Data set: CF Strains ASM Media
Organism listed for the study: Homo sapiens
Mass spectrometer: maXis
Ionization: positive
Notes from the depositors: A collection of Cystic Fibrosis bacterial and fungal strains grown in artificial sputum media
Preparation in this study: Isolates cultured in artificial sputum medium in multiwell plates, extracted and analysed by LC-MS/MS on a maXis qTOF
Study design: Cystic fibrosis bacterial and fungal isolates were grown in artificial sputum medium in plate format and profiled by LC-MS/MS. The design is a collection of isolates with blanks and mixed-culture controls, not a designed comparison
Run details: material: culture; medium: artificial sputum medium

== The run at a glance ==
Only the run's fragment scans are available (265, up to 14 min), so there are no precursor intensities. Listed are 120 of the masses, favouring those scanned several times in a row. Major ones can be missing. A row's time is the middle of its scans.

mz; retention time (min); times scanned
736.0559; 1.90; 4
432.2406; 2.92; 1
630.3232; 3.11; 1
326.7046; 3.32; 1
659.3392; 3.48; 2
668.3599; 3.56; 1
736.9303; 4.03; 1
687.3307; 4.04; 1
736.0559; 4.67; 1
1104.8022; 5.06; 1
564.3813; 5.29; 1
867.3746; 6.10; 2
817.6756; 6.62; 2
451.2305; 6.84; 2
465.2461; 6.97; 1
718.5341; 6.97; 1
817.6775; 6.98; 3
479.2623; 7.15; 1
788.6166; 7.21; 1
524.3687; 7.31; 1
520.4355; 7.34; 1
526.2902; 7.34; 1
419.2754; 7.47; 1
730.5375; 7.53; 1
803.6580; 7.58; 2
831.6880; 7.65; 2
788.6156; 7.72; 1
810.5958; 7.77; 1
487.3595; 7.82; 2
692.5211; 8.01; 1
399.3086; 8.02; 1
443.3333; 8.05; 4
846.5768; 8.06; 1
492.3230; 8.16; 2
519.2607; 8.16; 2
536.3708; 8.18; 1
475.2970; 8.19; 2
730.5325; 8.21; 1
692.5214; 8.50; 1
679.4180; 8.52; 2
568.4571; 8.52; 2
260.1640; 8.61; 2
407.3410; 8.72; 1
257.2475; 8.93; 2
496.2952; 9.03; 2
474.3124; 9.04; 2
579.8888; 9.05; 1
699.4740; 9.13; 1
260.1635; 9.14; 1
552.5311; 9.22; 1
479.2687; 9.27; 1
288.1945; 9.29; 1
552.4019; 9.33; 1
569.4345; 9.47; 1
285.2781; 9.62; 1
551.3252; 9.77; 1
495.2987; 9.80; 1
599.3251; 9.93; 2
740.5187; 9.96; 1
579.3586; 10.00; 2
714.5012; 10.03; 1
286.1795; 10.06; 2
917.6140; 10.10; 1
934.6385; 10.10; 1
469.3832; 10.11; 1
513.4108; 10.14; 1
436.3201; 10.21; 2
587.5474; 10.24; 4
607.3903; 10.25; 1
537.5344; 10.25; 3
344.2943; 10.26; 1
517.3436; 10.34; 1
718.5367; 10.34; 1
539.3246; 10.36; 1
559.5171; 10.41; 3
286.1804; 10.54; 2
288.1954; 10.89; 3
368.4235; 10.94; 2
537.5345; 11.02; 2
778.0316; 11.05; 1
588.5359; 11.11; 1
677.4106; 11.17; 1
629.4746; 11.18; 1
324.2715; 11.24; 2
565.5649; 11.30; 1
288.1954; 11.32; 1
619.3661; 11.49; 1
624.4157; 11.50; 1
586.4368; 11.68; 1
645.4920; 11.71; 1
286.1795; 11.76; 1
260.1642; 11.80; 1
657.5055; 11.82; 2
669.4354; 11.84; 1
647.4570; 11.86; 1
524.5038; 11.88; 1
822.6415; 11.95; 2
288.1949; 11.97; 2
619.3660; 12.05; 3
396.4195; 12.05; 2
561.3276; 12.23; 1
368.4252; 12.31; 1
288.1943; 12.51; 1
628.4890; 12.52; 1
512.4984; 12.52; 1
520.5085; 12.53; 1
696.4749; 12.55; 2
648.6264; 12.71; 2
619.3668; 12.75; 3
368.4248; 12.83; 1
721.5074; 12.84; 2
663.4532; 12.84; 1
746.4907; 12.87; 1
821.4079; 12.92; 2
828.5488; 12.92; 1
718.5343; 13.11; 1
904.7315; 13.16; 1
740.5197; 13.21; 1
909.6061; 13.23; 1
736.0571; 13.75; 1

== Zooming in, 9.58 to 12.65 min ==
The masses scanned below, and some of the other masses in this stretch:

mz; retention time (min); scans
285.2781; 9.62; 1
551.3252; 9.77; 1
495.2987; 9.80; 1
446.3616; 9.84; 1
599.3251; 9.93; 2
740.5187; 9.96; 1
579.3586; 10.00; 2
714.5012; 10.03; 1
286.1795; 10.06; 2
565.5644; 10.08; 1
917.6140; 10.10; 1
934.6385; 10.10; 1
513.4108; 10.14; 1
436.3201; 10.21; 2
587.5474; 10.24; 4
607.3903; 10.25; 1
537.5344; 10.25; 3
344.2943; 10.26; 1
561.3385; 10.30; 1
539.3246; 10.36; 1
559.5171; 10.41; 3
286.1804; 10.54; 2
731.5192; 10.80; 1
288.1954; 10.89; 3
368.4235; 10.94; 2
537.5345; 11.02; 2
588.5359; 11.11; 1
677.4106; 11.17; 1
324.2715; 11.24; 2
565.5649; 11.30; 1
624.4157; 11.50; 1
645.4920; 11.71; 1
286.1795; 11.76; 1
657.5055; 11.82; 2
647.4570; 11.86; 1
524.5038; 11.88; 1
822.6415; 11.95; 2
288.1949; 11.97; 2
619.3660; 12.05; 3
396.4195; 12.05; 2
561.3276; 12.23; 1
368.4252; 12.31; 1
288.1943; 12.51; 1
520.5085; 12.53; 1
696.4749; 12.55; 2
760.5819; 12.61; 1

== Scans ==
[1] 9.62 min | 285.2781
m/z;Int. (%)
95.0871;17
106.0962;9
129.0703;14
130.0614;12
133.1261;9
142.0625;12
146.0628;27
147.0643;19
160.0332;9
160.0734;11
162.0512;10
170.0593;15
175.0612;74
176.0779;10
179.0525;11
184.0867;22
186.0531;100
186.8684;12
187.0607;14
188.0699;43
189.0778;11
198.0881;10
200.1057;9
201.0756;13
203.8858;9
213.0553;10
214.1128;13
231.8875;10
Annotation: Unknown.

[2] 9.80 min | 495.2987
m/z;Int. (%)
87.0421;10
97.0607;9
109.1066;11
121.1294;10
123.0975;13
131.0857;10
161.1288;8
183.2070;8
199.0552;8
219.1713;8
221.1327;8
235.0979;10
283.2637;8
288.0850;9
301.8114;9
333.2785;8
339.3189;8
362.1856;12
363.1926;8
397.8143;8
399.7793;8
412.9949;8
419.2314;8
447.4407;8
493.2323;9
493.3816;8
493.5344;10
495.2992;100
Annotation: Ion formula probably C29H45NaO3P+. This ion alone may not settle the call.

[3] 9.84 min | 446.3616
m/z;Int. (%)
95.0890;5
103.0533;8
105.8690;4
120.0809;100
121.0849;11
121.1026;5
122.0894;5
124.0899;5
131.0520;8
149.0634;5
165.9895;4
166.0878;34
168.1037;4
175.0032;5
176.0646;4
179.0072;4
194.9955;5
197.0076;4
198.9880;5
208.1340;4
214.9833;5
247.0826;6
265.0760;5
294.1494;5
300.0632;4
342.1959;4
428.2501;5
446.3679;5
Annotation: Ion C28H48NO3+, likely [M+H]+ of C28H47NO3; structure open. Estimated probability 0.96.
Possible structures for C28H47NO3 [M+H]+ (probability): 2-(nonadecanoylamino)-3-phenylpropanoic acid, CCCCCCCCCCCCCCCCCCC(=O)NC(Cc1ccccc1)C(=O)O (in silico) 10% | methyl (2S)-2-(octadecanoylamino)-3-phenylpropanoate, CCCCCCCCCCCCCCCCCC(=O)NC(Cc1ccccc1)C(=O)OC (in silico) 9% | none of these 81%
Annotated peaks: m/z 103.0533 C8H7+ | m/z 120.0809 C8H10N+ | m/z 446.3679 C28H48NO3+ (precursor)

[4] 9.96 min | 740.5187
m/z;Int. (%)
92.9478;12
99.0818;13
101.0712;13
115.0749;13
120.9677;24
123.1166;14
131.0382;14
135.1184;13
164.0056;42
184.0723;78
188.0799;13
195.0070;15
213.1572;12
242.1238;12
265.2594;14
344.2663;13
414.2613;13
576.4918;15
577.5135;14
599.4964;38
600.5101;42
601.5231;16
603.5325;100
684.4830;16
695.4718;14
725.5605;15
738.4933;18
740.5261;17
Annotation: Ion formula probably C41H75NO8P+. Estimated probability 0.75.
Annotated peaks: m/z 99.0818 C6H11O+ | m/z 115.0749 C6H11O2+ | m/z 120.9677 C2H2O4P+ | m/z 123.1166 C9H15+ | m/z 184.0723 C5H15NO4P+ | m/z 414.2613 C18H41NO7P+ | m/z 600.5101 C35H71NO4P+ | m/z 601.5231 C39H69O4+ | m/z 603.5325 C39H71O4+ | m/z 740.5261 C41H75NO8P+ (precursor)

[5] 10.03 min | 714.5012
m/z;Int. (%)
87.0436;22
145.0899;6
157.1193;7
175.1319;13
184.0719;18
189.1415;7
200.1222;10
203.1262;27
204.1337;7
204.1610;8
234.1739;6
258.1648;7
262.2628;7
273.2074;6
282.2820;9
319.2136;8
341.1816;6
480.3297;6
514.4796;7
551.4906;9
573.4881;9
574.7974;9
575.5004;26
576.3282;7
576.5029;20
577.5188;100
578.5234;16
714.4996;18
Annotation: Fragments with one fitting formula: 87.0436 C4H7O2+.

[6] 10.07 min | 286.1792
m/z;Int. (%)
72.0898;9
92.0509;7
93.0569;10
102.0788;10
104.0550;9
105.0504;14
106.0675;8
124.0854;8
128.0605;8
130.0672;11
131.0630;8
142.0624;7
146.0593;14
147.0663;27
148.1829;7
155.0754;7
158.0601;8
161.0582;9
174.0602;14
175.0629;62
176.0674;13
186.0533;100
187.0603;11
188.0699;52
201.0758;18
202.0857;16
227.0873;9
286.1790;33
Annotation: Ion C18H24NO2+, likely [M+H]+ of C18H23NO2; structure open.

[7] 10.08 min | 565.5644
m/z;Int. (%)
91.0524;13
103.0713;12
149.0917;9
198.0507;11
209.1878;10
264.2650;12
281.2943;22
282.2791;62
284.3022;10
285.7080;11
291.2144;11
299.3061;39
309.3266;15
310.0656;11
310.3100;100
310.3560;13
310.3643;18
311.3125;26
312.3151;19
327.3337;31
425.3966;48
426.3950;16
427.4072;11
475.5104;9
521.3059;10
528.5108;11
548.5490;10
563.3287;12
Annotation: Ion formula C36H73N2O2+; adduct and structure open. This scan alone may not settle the call.

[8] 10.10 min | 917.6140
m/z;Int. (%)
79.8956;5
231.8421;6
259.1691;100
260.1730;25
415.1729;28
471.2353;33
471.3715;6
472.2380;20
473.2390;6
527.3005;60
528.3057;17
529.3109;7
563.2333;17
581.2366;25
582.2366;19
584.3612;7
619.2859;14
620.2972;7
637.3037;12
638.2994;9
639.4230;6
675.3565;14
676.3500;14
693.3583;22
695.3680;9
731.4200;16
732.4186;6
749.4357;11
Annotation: [M+H]+ of C56H84O10, probably CC(C)(C)c1cc(CCC(=O)OCC(CO)(COC(=O)CCc2cc(C(C)(C)C)c(O)c(C(C)(C)C)c2)COC(=O)CCc2cc(C(C)(C)C)c(O)c(C(C)(C)C)c2)cc(C(C)(C)C)c1O. Estimated probability 0.70.
Possible structures for C56H84O10 [M+H]+ (probability): CC(C)(C)c1cc(CCC(=O)OCC(CO)(COC(=O)CCc2cc(C(C)(C)C)c(O)c(C(C)(C)C)c2)COC(=O)CCc2cc(C(C)(C)C)c(O)c(C(C)(C)C)c2)cc(C(C)(C)C)c1O 70% | none of these 30%
Annotated peaks: m/z 259.1691 C17H23O2+ | m/z 471.3715 C27H51O6+ | m/z 527.3005 C31H43O7+ | m/z 581.2366 C32H37O10+ | m/z 619.2859 C36H43O9+ | m/z 637.3037 C36H45O10+ | m/z 639.4230 C39H59O7+ | m/z 675.3565 C40H51O9+ | m/z 693.3583 C40H53O10+ | m/z 731.4200 C44H59O9+

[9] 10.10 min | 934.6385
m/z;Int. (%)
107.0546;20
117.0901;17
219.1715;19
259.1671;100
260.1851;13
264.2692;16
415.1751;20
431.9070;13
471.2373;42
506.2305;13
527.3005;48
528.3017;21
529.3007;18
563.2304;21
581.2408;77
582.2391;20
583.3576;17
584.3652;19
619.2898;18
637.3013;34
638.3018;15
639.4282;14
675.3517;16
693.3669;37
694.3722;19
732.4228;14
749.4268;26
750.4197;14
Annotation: Appears at about the same time as scan 8, and together they fit one molecule, C56H84O10, as [M+H]+ there and [M+NH4]+ here. So this ion is probably C56H88NO10+.
Annotated peaks: m/z 117.0901 C6H13O2+ | m/z 260.1851 C13H26NO4+ | m/z 264.2692 C18H34N+ | m/z 415.1751 C23H27O7+ | m/z 471.2373 C27H35O7+ | m/z 506.2305 C33H32NO4+ | m/z 527.3005 C31H43O7+ | m/z 529.3007 C27H45O10+ | m/z 581.2408 C32H37O10+ | m/z 637.3013 C36H45O10+ | m/z 639.4282 C39H59O7+ | m/z 693.3669 C40H53O10+ | m/z 749.4268 C44H61O10+ | m/z 750.4197 C43H60NO10+

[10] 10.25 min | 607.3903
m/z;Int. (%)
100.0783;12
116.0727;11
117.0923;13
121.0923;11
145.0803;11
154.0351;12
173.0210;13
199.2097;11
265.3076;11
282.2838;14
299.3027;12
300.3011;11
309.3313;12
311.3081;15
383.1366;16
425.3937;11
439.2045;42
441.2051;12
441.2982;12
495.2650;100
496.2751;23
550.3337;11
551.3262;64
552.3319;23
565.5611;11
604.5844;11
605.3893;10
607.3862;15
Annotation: Precursor loses C4H8 to 551.3262. Fragments with one fitting formula: 117.0923 C6H13O2+.

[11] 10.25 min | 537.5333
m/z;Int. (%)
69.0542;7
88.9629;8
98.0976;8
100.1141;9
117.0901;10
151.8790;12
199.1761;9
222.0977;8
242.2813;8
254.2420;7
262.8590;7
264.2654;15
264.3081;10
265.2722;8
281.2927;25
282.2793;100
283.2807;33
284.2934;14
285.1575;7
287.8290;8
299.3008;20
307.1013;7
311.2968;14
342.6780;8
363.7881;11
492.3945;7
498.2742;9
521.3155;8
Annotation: Ion C34H69N2O2+, likely [M+H]+ of C34H68N2O2; structure open. This scan alone may not settle the call. Estimated probability 0.76.
Possible structures for C34H68N2O2 [M+H]+ (probability): N-[2-(hexadecanoylamino)ethyl]hexadecanamide, CCCCCCCCCCCCCCCC(=O)NCCNC(=O)CCCCCCCCCCCCCCC 27% | 2-hexyl-N-[2-(2-hexyldecanoylamino)ethyl]decanamide, CCCCCCCCC(CCCCCC)C(=O)NCCNC(=O)C(CCCCCC)CCCCCCCC 3% | none of these 70%
Annotated peaks: m/z 98.0976 C6H12N+ | m/z 117.0901 C6H13O2+ | m/z 282.2793 C18H36NO+ | m/z 284.2934 C18H38NO+ | m/z 311.2968 C20H39O2+

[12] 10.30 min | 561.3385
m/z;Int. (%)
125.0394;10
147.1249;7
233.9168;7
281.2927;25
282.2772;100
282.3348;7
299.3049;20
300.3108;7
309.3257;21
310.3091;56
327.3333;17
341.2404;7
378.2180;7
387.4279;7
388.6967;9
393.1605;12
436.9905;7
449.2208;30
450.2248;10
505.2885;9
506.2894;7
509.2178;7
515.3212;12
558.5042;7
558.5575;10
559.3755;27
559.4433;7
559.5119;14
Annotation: Fragments with one fitting formula: 147.1249 C5H15N4O+.

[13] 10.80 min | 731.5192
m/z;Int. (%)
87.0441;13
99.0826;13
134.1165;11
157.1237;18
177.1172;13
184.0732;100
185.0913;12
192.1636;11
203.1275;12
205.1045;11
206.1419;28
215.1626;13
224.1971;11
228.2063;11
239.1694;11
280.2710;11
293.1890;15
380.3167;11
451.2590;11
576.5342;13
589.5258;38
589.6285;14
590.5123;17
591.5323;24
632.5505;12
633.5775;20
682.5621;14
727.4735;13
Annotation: Fragments with one fitting formula: 157.1237 C9H17O2+, 134.1165 C6H16NO2+, 87.0441 C4H7O2+.

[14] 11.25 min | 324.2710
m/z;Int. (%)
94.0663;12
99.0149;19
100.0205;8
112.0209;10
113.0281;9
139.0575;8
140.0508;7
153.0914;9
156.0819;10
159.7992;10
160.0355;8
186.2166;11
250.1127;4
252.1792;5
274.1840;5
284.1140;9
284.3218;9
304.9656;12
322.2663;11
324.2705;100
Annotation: Fragments with one fitting formula: 156.0819 C11H10N+, 94.0663 C6H8N+.

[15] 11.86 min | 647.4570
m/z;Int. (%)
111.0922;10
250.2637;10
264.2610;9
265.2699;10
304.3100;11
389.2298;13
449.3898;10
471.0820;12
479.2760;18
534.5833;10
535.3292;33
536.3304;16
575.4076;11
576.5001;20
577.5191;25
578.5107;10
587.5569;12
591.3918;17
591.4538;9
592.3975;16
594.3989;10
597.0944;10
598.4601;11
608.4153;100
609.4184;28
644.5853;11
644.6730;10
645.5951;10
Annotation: Precursor loses C4H8 to 591.3918. Fragments with one fitting formula: 111.0922 C6H11N2+.

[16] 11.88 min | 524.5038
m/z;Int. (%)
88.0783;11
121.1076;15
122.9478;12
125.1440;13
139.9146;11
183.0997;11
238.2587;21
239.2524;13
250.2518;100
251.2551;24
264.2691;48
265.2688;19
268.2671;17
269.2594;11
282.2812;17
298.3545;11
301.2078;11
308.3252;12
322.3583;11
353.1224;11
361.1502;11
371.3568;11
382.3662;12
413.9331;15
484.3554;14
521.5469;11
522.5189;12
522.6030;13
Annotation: Level 3: Cer 33:1;O2 | C33H65NO3 | [M+H]+. Only the total of carbons and double bonds is known.
Annotated peaks: m/z 250.2518 C17H32N+ | m/z 264.2691 C18H34N+ | m/z 282.2812 C18H36NO+ | m/z 382.3662 C24H48NO2+

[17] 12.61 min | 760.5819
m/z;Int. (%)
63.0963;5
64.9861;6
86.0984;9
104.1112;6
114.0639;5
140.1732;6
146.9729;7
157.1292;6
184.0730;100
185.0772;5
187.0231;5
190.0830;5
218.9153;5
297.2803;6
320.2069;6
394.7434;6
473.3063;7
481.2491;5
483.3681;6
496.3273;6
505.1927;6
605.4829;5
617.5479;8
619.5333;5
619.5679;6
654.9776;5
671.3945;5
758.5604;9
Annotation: Ion formula C42H83NO8P+; adduct and structure open. Estimated probability 0.98.
Annotated peaks: m/z 184.0730 C5H15NO4P+ | m/z 297.2803 C19H37O2+ | m/z 473.3063 C25H46O6P+ | m/z 617.5479 C40H73O4+ | m/z 619.5333 C39H71O5+ | m/z 619.5679 C40H75O4+

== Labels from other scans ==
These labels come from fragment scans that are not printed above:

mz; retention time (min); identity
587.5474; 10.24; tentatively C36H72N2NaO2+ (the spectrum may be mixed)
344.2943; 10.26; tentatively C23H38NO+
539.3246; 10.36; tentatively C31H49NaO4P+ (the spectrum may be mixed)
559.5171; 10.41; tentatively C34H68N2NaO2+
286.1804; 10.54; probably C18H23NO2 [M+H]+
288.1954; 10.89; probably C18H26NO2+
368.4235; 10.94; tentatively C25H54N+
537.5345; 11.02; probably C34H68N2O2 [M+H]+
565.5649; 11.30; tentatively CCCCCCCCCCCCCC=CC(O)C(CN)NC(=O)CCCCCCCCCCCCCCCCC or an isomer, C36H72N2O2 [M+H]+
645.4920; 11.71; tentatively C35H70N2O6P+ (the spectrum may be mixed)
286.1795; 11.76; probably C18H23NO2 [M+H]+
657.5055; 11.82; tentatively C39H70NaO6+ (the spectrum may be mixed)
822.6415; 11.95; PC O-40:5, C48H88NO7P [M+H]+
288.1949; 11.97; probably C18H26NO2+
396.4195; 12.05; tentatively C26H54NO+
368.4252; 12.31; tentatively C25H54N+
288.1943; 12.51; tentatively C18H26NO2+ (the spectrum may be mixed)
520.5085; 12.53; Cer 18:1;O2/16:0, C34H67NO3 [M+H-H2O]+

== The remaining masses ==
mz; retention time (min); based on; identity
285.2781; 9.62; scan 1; unknown
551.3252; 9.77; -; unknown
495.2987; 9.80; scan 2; tentatively C29H45NaO3P+
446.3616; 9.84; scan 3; probably C28H47NO3 [M+H]+
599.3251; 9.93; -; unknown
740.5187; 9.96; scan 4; tentatively C41H75NO8P+
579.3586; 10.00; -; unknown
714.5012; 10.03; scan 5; unknown
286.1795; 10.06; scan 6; probably C18H23NO2 [M+H]+
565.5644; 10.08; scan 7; probably C36H73N2O2+
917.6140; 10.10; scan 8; likely CC(C)(C)c1cc(CCC(=O)OCC(CO)(COC(=O)CCc2cc(C(C)(C)C)c(O)c(C(C)(C)C)c2)COC(=O)CCc2cc(C(C)(C)C)c(O)c(C(C)(C)C)c2)cc(C(C)(C)C)c1O, C56H84O10 [M+H]+, usually a lab contaminant
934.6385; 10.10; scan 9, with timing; probably [M+NH4]+ of the molecule that gives 917.6140 (C56H84O10), usually a lab contaminant
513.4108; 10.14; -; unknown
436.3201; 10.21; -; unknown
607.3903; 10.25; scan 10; unknown
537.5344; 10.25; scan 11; probably C34H68N2O2 [M+H]+
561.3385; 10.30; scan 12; unknown
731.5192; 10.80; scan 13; unknown
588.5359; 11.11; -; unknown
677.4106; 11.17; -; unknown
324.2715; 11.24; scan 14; unknown
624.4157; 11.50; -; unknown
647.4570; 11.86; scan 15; unknown
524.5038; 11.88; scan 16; Cer 33:1;O2, C33H65NO3 [M+H]+
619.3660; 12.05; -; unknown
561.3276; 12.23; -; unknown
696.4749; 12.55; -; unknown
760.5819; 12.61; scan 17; C42H83NO8P+

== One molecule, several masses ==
- At 10.10 min, 2 masses probably come from one molecule, likely CC(C)(C)c1cc(CCC(=O)OCC(CO)(COC(=O)CCc2cc(C(C)(C)C)c(O)c(C(C)(C)C)c2)COC(=O)CCc2cc(C(C)(C)C)c(O)c(C(C)(C)C)c2)cc(C(C)(C)C)c1O (C56H84O10), usually a lab contaminant: 917.6140 [M+H]+ and 934.6385 [M+NH4]+.